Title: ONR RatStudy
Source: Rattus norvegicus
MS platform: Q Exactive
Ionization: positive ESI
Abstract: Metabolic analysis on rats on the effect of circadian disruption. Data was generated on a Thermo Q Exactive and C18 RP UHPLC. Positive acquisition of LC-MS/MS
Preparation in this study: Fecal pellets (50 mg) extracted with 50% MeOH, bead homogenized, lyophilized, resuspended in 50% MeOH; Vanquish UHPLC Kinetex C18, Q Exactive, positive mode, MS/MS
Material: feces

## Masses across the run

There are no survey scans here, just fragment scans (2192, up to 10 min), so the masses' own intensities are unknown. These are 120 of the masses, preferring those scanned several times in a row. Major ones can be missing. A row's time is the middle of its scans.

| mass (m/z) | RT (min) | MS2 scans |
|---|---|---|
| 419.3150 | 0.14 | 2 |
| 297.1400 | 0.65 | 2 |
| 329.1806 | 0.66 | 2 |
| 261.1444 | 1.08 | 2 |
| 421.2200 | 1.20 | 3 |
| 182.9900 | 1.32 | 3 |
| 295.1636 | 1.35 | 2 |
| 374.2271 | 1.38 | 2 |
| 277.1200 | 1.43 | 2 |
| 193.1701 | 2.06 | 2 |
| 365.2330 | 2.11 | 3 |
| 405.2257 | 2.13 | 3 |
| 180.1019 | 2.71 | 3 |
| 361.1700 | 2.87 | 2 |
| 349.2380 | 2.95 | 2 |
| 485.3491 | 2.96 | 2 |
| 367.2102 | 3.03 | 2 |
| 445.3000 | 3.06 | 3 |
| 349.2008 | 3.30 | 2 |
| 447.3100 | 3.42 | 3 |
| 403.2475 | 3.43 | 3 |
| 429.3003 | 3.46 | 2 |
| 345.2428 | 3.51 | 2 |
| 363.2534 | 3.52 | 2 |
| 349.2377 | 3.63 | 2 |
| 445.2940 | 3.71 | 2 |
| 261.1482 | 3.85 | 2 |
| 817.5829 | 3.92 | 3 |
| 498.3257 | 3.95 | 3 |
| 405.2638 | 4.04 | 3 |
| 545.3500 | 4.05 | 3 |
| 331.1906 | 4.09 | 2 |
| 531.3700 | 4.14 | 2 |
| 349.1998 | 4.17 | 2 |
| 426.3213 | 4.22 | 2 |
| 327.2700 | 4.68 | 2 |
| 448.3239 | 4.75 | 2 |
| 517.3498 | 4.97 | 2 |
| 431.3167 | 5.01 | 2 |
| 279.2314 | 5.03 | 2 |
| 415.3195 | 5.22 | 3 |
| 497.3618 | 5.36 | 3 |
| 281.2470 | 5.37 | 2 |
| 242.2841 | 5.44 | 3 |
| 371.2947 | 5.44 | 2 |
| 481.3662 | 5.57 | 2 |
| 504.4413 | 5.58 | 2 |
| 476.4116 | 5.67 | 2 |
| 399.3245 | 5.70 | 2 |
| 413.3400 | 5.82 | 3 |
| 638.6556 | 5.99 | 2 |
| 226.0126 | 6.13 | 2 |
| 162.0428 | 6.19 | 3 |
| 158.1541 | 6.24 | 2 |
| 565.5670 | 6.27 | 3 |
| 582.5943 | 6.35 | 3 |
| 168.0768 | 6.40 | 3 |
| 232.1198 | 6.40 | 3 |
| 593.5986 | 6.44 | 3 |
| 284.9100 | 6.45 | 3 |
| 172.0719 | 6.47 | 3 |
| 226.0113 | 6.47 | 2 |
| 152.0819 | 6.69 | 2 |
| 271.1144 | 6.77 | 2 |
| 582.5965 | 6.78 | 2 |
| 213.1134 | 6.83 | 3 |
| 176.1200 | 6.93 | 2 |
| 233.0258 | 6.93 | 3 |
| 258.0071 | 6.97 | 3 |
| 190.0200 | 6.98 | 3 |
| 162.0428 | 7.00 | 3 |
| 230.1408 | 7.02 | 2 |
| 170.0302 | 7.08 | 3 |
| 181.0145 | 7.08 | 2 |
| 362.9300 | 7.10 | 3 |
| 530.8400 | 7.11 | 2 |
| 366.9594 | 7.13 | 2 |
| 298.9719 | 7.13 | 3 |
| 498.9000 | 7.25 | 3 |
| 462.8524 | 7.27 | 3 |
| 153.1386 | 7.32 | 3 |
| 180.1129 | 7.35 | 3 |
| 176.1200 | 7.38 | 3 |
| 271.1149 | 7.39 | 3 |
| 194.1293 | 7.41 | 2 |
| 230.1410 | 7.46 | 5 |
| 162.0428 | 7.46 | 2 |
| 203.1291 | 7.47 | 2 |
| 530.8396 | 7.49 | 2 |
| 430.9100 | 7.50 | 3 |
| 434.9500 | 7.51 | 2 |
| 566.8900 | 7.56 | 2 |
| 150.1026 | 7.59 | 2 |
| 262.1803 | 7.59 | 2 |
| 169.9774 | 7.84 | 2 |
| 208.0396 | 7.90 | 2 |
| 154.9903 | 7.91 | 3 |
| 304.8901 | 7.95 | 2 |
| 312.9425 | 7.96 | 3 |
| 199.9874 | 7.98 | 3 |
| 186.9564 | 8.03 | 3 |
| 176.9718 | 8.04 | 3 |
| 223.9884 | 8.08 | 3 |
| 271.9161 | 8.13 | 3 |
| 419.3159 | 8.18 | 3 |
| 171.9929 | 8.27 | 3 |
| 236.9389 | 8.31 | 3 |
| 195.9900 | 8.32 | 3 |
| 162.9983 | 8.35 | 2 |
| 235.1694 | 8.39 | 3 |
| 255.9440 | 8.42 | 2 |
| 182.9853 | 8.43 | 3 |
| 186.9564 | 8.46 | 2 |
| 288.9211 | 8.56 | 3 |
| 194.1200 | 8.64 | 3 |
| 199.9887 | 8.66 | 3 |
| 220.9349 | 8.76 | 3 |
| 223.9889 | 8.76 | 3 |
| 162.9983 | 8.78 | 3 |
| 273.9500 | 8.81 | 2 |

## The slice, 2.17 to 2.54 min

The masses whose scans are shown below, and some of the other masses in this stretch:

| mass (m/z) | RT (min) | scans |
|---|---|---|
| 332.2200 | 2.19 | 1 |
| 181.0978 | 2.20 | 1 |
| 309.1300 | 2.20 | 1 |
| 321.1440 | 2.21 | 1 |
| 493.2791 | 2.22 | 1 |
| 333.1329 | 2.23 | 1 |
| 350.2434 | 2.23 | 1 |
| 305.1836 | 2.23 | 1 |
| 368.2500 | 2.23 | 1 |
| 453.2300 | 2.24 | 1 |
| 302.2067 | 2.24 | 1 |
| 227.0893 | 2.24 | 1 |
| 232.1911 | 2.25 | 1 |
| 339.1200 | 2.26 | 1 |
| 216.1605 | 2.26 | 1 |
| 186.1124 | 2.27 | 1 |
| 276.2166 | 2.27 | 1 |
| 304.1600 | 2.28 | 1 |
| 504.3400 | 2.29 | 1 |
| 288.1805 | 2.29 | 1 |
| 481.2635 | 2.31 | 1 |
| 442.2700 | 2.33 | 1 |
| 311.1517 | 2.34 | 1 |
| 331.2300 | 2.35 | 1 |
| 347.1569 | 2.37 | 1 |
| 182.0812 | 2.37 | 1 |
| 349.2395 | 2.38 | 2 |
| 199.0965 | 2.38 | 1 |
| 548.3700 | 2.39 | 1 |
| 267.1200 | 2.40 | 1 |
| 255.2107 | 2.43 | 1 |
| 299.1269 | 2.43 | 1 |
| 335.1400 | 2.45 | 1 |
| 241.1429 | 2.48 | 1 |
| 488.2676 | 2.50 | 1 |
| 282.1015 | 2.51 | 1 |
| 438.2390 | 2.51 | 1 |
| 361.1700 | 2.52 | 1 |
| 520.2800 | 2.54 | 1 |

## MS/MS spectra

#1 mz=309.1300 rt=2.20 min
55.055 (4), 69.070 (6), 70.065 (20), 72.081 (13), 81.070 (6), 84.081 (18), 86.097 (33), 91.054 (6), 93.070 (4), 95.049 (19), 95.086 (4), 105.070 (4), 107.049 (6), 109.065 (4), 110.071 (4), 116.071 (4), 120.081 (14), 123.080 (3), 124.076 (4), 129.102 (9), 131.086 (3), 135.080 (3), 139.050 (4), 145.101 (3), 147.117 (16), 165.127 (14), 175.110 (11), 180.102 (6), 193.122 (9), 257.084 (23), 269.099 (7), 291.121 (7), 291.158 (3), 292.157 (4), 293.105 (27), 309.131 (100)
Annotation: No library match. No formula scored well. Mass differences fit H2O to 291.121. Fragments with one fitting formula: 147.117 C11H15+, 145.101 C11H13+, 139.050 C6H7N2O2+, 131.086 C10H11+, 116.071 C5H10NO2+, 105.070 C8H9+, 95.086 C7H11+, 93.070 C7H9+, 91.054 C7H7+, 86.097 C5H12N+, 84.081 C5H10N+, 81.070 C6H9+, 72.081 C4H10N+, 70.065 C4H8N+, 69.070 C5H9+, 55.055 C4H7+.

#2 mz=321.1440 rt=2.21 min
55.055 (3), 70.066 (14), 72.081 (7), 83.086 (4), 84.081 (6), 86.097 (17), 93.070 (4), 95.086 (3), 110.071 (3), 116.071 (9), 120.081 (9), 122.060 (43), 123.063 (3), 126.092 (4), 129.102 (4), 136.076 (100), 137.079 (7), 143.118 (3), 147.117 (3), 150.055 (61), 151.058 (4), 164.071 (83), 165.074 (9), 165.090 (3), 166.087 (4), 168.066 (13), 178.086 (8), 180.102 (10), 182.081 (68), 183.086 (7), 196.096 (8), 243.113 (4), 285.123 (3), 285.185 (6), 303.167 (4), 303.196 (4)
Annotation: Tentative composition C16H21N2O5+. This spectrum alone may not be enough to confirm it. (p = 0.68).
Annotated peaks:
70.066 C4H8N+
72.081 C4H10N+
84.081 C5H10N+
86.097 C5H12N+
93.070 C7H9+
116.071 C5H10NO2+
120.081 C8H10N+
122.060 C7H8NO+
136.076 C8H10NO+
150.055 C8H8NO2+
164.071 C9H10NO2+
166.087 C9H12NO2+
168.066 C8H10NO3+
178.086 C10H12NO2+
180.102 C10H14NO2+
182.081 C9H12NO3+
196.096 C10H14NO3+
243.113 C14H15N2O2+ loss of C2H6O3

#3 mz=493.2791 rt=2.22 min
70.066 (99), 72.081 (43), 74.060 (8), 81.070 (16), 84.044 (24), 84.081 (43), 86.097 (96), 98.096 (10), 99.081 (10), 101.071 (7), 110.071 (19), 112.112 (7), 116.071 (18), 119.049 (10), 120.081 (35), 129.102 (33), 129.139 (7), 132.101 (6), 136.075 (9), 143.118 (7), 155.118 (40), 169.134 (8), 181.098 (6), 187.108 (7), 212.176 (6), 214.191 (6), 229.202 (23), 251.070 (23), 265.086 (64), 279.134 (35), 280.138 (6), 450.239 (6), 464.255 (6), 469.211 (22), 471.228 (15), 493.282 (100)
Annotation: Tentative composition C28H37N4O4+. (p = 0.50).
Possible structures for C28H36N4O4 [M+H]+ (probability):
O=C1C2c3cc(ccc3OC2c2ccc(O)cc2)C2CC(O)=NCCCN1CCCCNCCCN2 (0.21)
other (0.79)
Annotated peaks:
70.066 C4H8N+
72.081 C4H10N+
74.060 C3H8NO+
81.070 C6H9+
84.044 C4H6NO+
84.081 C5H10N+
86.097 C5H12N+
98.096 C6H12N+
99.081 C6H11O+
101.071 C4H9N2O+
110.071 C5H8N3+
112.112 C7H14N+
116.071 C5H10NO2+
119.049 C8H7O+
120.081 C8H10N+
129.102 C6H13N2O+
129.139 C7H17N2+
136.075 C8H10NO+
143.118 C7H15N2O+
155.118 C8H15N2O+
169.134 C9H17N2O+
181.098 C9H13N2O2+
187.108 C8H15N2O3+
212.176 C11H22N3O+
214.191 C11H24N3O+
229.202 C11H25N4O+
251.070 C16H11O3+
265.086 C17H13O3+
279.134 C14H19N2O4+
450.239 C26H32N3O4+ loss of C2H5N
464.255 C27H34N3O4+ loss of CH3N
493.282 precursor

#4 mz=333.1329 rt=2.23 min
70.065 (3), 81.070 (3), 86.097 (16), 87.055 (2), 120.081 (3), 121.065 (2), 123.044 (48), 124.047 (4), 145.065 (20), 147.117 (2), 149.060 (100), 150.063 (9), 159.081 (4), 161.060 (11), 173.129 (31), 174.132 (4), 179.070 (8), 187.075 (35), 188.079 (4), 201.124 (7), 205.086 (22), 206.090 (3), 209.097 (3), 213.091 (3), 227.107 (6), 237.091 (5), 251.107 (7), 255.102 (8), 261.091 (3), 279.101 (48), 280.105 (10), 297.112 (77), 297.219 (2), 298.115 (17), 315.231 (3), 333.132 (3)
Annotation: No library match. No formula scored well. Mass differences fit 2 H2O to 297.112, 3 H2O to 279.101, C6H10O4 to 187.075. Fragments with one fitting formula: 86.097 C5H12N+.

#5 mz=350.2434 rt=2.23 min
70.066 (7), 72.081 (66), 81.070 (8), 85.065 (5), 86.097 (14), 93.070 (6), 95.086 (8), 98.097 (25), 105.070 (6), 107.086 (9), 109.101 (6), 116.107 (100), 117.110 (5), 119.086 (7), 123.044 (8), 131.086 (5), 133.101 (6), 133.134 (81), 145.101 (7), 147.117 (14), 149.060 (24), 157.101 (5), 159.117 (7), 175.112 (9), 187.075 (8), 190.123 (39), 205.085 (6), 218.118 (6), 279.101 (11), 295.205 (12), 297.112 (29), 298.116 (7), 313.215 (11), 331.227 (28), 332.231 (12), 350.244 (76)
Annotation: Tentative composition C19H32N3O3+. (p = 0.53).
Annotated peaks:
70.066 C4H8N+
72.081 C4H10N+
81.070 C6H9+
85.065 C5H9O+
86.097 C5H12N+
93.070 C7H9+
95.086 C7H11+
98.097 C6H12N+
105.070 C8H9+
107.086 C8H11+
109.101 C8H13+
116.107 C6H14NO+
119.086 C9H11+
123.044 C7H7O2+
131.086 C10H11+
133.101 C10H13+
133.134 C6H17N2O+
145.101 C11H13+
147.117 C11H15+
149.060 C9H9O2+
157.101 C12H13+
159.117 C12H15+
175.112 C12H15O+
187.075 C12H11O2+
190.123 C12H16NO+
205.085 C12H13O3+
218.118 C13H16NO2+
295.205 C19H25N3+•
313.215 C19H27N3O+•
331.227 C19H29N3O2+•
350.244 precursor

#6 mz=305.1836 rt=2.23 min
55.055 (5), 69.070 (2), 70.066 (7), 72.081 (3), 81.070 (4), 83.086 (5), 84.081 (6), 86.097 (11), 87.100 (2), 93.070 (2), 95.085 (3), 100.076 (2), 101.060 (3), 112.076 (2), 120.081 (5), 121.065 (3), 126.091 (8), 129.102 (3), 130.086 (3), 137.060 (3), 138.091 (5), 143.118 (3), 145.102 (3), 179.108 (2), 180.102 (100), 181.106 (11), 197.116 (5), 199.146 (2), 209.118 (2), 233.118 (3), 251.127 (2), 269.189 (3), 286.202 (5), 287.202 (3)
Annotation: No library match. No formula scored well. Fragments with one fitting formula: 86.097 C5H12N+, 84.081 C5H10N+, 70.066 C4H8N+, 55.055 C4H7+.

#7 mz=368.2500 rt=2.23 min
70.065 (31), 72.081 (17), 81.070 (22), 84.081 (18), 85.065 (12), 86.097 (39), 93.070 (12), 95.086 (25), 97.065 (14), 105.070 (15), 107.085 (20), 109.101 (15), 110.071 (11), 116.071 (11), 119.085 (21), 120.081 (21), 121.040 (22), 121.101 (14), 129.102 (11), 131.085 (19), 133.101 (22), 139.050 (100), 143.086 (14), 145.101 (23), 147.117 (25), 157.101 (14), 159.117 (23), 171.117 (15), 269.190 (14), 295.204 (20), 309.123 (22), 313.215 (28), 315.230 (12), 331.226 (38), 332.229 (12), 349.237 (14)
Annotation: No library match. No formula scored well. Fragments with one fitting formula: 159.117 C12H15+, 157.101 C12H13+, 147.117 C11H15+, 145.101 C11H13+, 143.086 C11H11+, 133.101 C10H13+, 131.085 C10H11+, 121.101 C9H13+, 120.081 C8H10N+, 119.085 C9H11+, 116.071 C5H10NO2+, 109.101 C8H13+, 107.085 C8H11+, 105.070 C8H9+, 95.086 C7H11+, 93.070 C7H9+, 86.097 C5H12N+, 84.081 C5H10N+, 81.070 C6H9+, 72.081 C4H10N+, 70.065 C4H8N+.

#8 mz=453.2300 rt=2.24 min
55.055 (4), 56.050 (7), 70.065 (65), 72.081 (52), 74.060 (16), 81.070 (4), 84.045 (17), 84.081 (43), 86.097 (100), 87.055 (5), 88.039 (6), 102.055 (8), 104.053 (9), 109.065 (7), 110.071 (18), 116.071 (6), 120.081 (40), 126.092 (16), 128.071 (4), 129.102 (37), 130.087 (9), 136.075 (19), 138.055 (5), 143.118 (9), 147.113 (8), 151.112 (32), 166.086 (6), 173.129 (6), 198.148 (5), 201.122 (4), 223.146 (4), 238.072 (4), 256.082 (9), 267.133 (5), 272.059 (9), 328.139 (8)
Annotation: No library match. No formula scored well. Fragments with one fitting formula: 120.081 C8H10N+, 116.071 C5H10NO2+, 102.055 C4H8NO2+, 88.039 C3H6NO2+, 87.055 C3H7N2O+, 86.097 C5H12N+, 84.081 C5H10N+, 84.045 C4H6NO+, 74.060 C3H8NO+, 72.081 C4H10N+, 70.065 C4H8N+, 56.050 C3H6N+.

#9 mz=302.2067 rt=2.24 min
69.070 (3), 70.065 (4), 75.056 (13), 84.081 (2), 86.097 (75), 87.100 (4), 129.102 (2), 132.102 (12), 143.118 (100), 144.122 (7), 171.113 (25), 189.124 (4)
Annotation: Likely formula C14H27N3O4 ([M+H]+, ion C14H28N3O4+). (p = 0.99).
Possible structures for C14H27N3O4 [M+H]+ (probability):
Gly-Ile-Ile, CCC(C)C(NC(=O)C(NC(=O)CN)C(C)CC)C(=O)O (0.17)
Gly-Leu-Ile, CCC(C)C(NC(=O)C(CC(C)C)NC(=O)CN)C(=O)O (0.05)
Gly-Ile-Leu, CCC(C)C(NC(=O)CN)C(=O)NC(CC(C)C)C(=O)O (0.04)
other (0.74)
Annotated peaks:
70.065 C4H8N+
75.056 C2H7N2O+
86.097 C5H12N+
132.102 C6H14NO2+
143.118 C7H15N2O+
171.113 C8H15N2O2+
189.124 C8H17N2O3+

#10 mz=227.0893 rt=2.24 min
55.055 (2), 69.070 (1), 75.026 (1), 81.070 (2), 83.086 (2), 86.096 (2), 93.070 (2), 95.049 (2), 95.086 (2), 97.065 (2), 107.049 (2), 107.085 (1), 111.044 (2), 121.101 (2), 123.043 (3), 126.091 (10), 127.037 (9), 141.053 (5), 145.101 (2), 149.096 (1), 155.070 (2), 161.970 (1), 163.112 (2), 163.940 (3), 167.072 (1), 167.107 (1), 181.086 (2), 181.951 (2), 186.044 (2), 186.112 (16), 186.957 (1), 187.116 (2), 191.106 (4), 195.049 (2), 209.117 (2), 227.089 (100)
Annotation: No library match. No formula scored well. Fragments with one fitting formula: 121.101 C9H13+, 95.086 C7H11+, 83.086 C6H11+, 81.070 C6H9+, 69.070 C5H9+, 55.055 C4H7+.

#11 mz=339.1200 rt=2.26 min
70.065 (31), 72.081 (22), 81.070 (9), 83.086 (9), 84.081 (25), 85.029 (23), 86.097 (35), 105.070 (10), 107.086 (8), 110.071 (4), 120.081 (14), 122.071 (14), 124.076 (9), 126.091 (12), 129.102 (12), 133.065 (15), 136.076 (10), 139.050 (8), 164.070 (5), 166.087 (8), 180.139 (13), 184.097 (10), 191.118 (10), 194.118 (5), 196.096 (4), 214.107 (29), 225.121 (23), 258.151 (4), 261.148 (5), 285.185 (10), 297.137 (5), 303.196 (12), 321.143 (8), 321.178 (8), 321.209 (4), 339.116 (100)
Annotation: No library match. No formula scored well. Fragments with one fitting formula: 120.081 C8H10N+, 107.086 C8H11+, 105.070 C8H9+, 86.097 C5H12N+, 85.029 C4H5O2+, 84.081 C5H10N+, 83.086 C6H11+, 81.070 C6H9+, 72.081 C4H10N+, 70.065 C4H8N+.

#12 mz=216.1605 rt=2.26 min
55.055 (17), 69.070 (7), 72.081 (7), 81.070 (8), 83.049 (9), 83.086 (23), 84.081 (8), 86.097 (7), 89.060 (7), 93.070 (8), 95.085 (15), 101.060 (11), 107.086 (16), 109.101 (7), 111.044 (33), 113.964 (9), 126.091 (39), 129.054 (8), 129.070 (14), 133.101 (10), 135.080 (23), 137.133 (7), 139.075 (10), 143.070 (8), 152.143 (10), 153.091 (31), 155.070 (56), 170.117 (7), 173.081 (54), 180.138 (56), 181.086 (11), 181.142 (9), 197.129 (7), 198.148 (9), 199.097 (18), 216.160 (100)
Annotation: Tentative composition C11H22NO3+. (p = 0.57).
Annotated peaks:
55.055 C4H7+
69.070 C5H9+
72.081 C4H10N+
81.070 C6H9+
83.049 C5H7O+
83.086 C6H11+
84.081 C5H10N+
86.097 C5H12N+
93.070 C7H9+
95.085 C7H11+
101.060 C5H9O2+
107.086 C8H11+
109.101 C8H13+
111.044 C6H7O2+
126.091 C7H12NO+ loss of C4H10O2
129.054 C6H9O3+ loss of C5H13N
133.101 C10H13+
135.080 C9H11O+
137.133 C10H17+ loss of CH5NO3
139.075 C8H11O2+
143.070 C7H11O3+ loss of C4H11N
152.143 C10H18N+ loss of CH2O2 + H2O
153.091 C9H13O2+
170.117 C9H16NO2+ loss of C2H6O
180.138 C11H18NO+ loss of 2 H2O
198.148 C11H20NO2+ loss of H2O
216.160 precursor

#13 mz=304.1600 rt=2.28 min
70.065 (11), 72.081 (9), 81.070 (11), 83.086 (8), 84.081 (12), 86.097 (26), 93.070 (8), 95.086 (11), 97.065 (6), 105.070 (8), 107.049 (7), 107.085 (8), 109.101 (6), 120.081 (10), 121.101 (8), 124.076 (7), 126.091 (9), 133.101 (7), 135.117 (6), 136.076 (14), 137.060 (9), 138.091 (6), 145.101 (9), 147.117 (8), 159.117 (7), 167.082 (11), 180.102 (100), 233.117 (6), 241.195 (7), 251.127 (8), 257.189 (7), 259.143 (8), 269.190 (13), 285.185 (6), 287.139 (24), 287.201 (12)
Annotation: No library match. No formula scored well. Fragments with one fitting formula: 121.101 C9H13+, 95.086 C7H11+, 93.070 C7H9+, 86.097 C5H12N+, 84.081 C5H10N+, 83.086 C6H11+, 81.070 C6H9+, 72.081 C4H10N+, 70.065 C4H8N+.

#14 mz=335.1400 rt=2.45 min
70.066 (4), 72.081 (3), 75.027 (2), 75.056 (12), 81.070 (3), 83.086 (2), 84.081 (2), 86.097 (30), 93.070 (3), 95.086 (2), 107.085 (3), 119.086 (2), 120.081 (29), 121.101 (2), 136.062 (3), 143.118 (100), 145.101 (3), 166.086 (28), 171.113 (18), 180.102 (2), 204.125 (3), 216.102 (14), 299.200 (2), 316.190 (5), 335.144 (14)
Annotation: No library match. Candidate ion formulas, none certain: C20H19N2O3+ 0.21. Fragments with one fitting formula: 120.081 C8H10N+, 86.097 C5H12N+, 75.056 C2H7N2O+.

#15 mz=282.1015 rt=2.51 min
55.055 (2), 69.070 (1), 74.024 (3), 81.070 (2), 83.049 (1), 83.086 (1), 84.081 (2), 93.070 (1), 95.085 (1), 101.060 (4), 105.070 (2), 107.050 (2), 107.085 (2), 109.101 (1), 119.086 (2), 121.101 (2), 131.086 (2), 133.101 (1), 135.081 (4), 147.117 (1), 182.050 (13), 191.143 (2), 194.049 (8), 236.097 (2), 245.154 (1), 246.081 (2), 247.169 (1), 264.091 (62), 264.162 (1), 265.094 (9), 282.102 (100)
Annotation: Tentative composition C11H16N5O2S+. (p = 0.51).
Annotated peaks:
74.024 C2H4NO2+
101.060 C5H9O2+
182.050 C6H8N5S+
194.049 C7H8N5S+ loss of C4H8O2
264.091 C11H14N5OS+ loss of H2O
282.102 precursor

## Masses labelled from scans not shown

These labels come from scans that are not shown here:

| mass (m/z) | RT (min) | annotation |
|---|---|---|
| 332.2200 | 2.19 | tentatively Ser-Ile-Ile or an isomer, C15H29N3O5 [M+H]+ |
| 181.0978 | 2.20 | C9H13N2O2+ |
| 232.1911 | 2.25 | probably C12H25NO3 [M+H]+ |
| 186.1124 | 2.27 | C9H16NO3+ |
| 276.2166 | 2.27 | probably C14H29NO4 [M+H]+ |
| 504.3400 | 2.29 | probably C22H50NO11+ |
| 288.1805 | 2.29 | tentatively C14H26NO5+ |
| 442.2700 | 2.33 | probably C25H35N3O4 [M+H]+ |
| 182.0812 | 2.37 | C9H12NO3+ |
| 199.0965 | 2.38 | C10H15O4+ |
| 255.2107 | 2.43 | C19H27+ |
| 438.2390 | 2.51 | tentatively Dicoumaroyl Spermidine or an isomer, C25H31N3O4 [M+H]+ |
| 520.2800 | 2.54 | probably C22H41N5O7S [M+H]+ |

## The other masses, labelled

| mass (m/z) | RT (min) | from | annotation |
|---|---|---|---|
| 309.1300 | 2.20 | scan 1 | no label |
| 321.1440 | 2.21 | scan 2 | tentatively C16H21N2O5+ |
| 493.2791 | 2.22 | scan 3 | tentatively C28H37N4O4+ |
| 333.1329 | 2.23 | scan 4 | no label |
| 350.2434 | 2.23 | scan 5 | tentatively C19H32N3O3+ |
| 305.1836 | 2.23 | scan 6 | no label |
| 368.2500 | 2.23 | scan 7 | no label |
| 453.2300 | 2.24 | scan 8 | no label |
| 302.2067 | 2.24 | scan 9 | probably C14H27N3O4 [M+H]+ |
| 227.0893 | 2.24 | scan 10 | no label |
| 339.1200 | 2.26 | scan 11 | no label |
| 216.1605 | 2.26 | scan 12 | tentatively C11H22NO3+ |
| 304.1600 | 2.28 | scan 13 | no label |
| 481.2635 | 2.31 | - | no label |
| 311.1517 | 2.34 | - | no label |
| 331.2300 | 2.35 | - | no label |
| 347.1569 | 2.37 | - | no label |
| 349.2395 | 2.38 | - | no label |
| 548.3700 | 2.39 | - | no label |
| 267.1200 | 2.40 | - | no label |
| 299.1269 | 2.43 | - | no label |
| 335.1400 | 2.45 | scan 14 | no label |
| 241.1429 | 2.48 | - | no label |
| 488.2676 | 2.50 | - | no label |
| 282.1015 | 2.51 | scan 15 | tentatively C11H16N5O2S+ |
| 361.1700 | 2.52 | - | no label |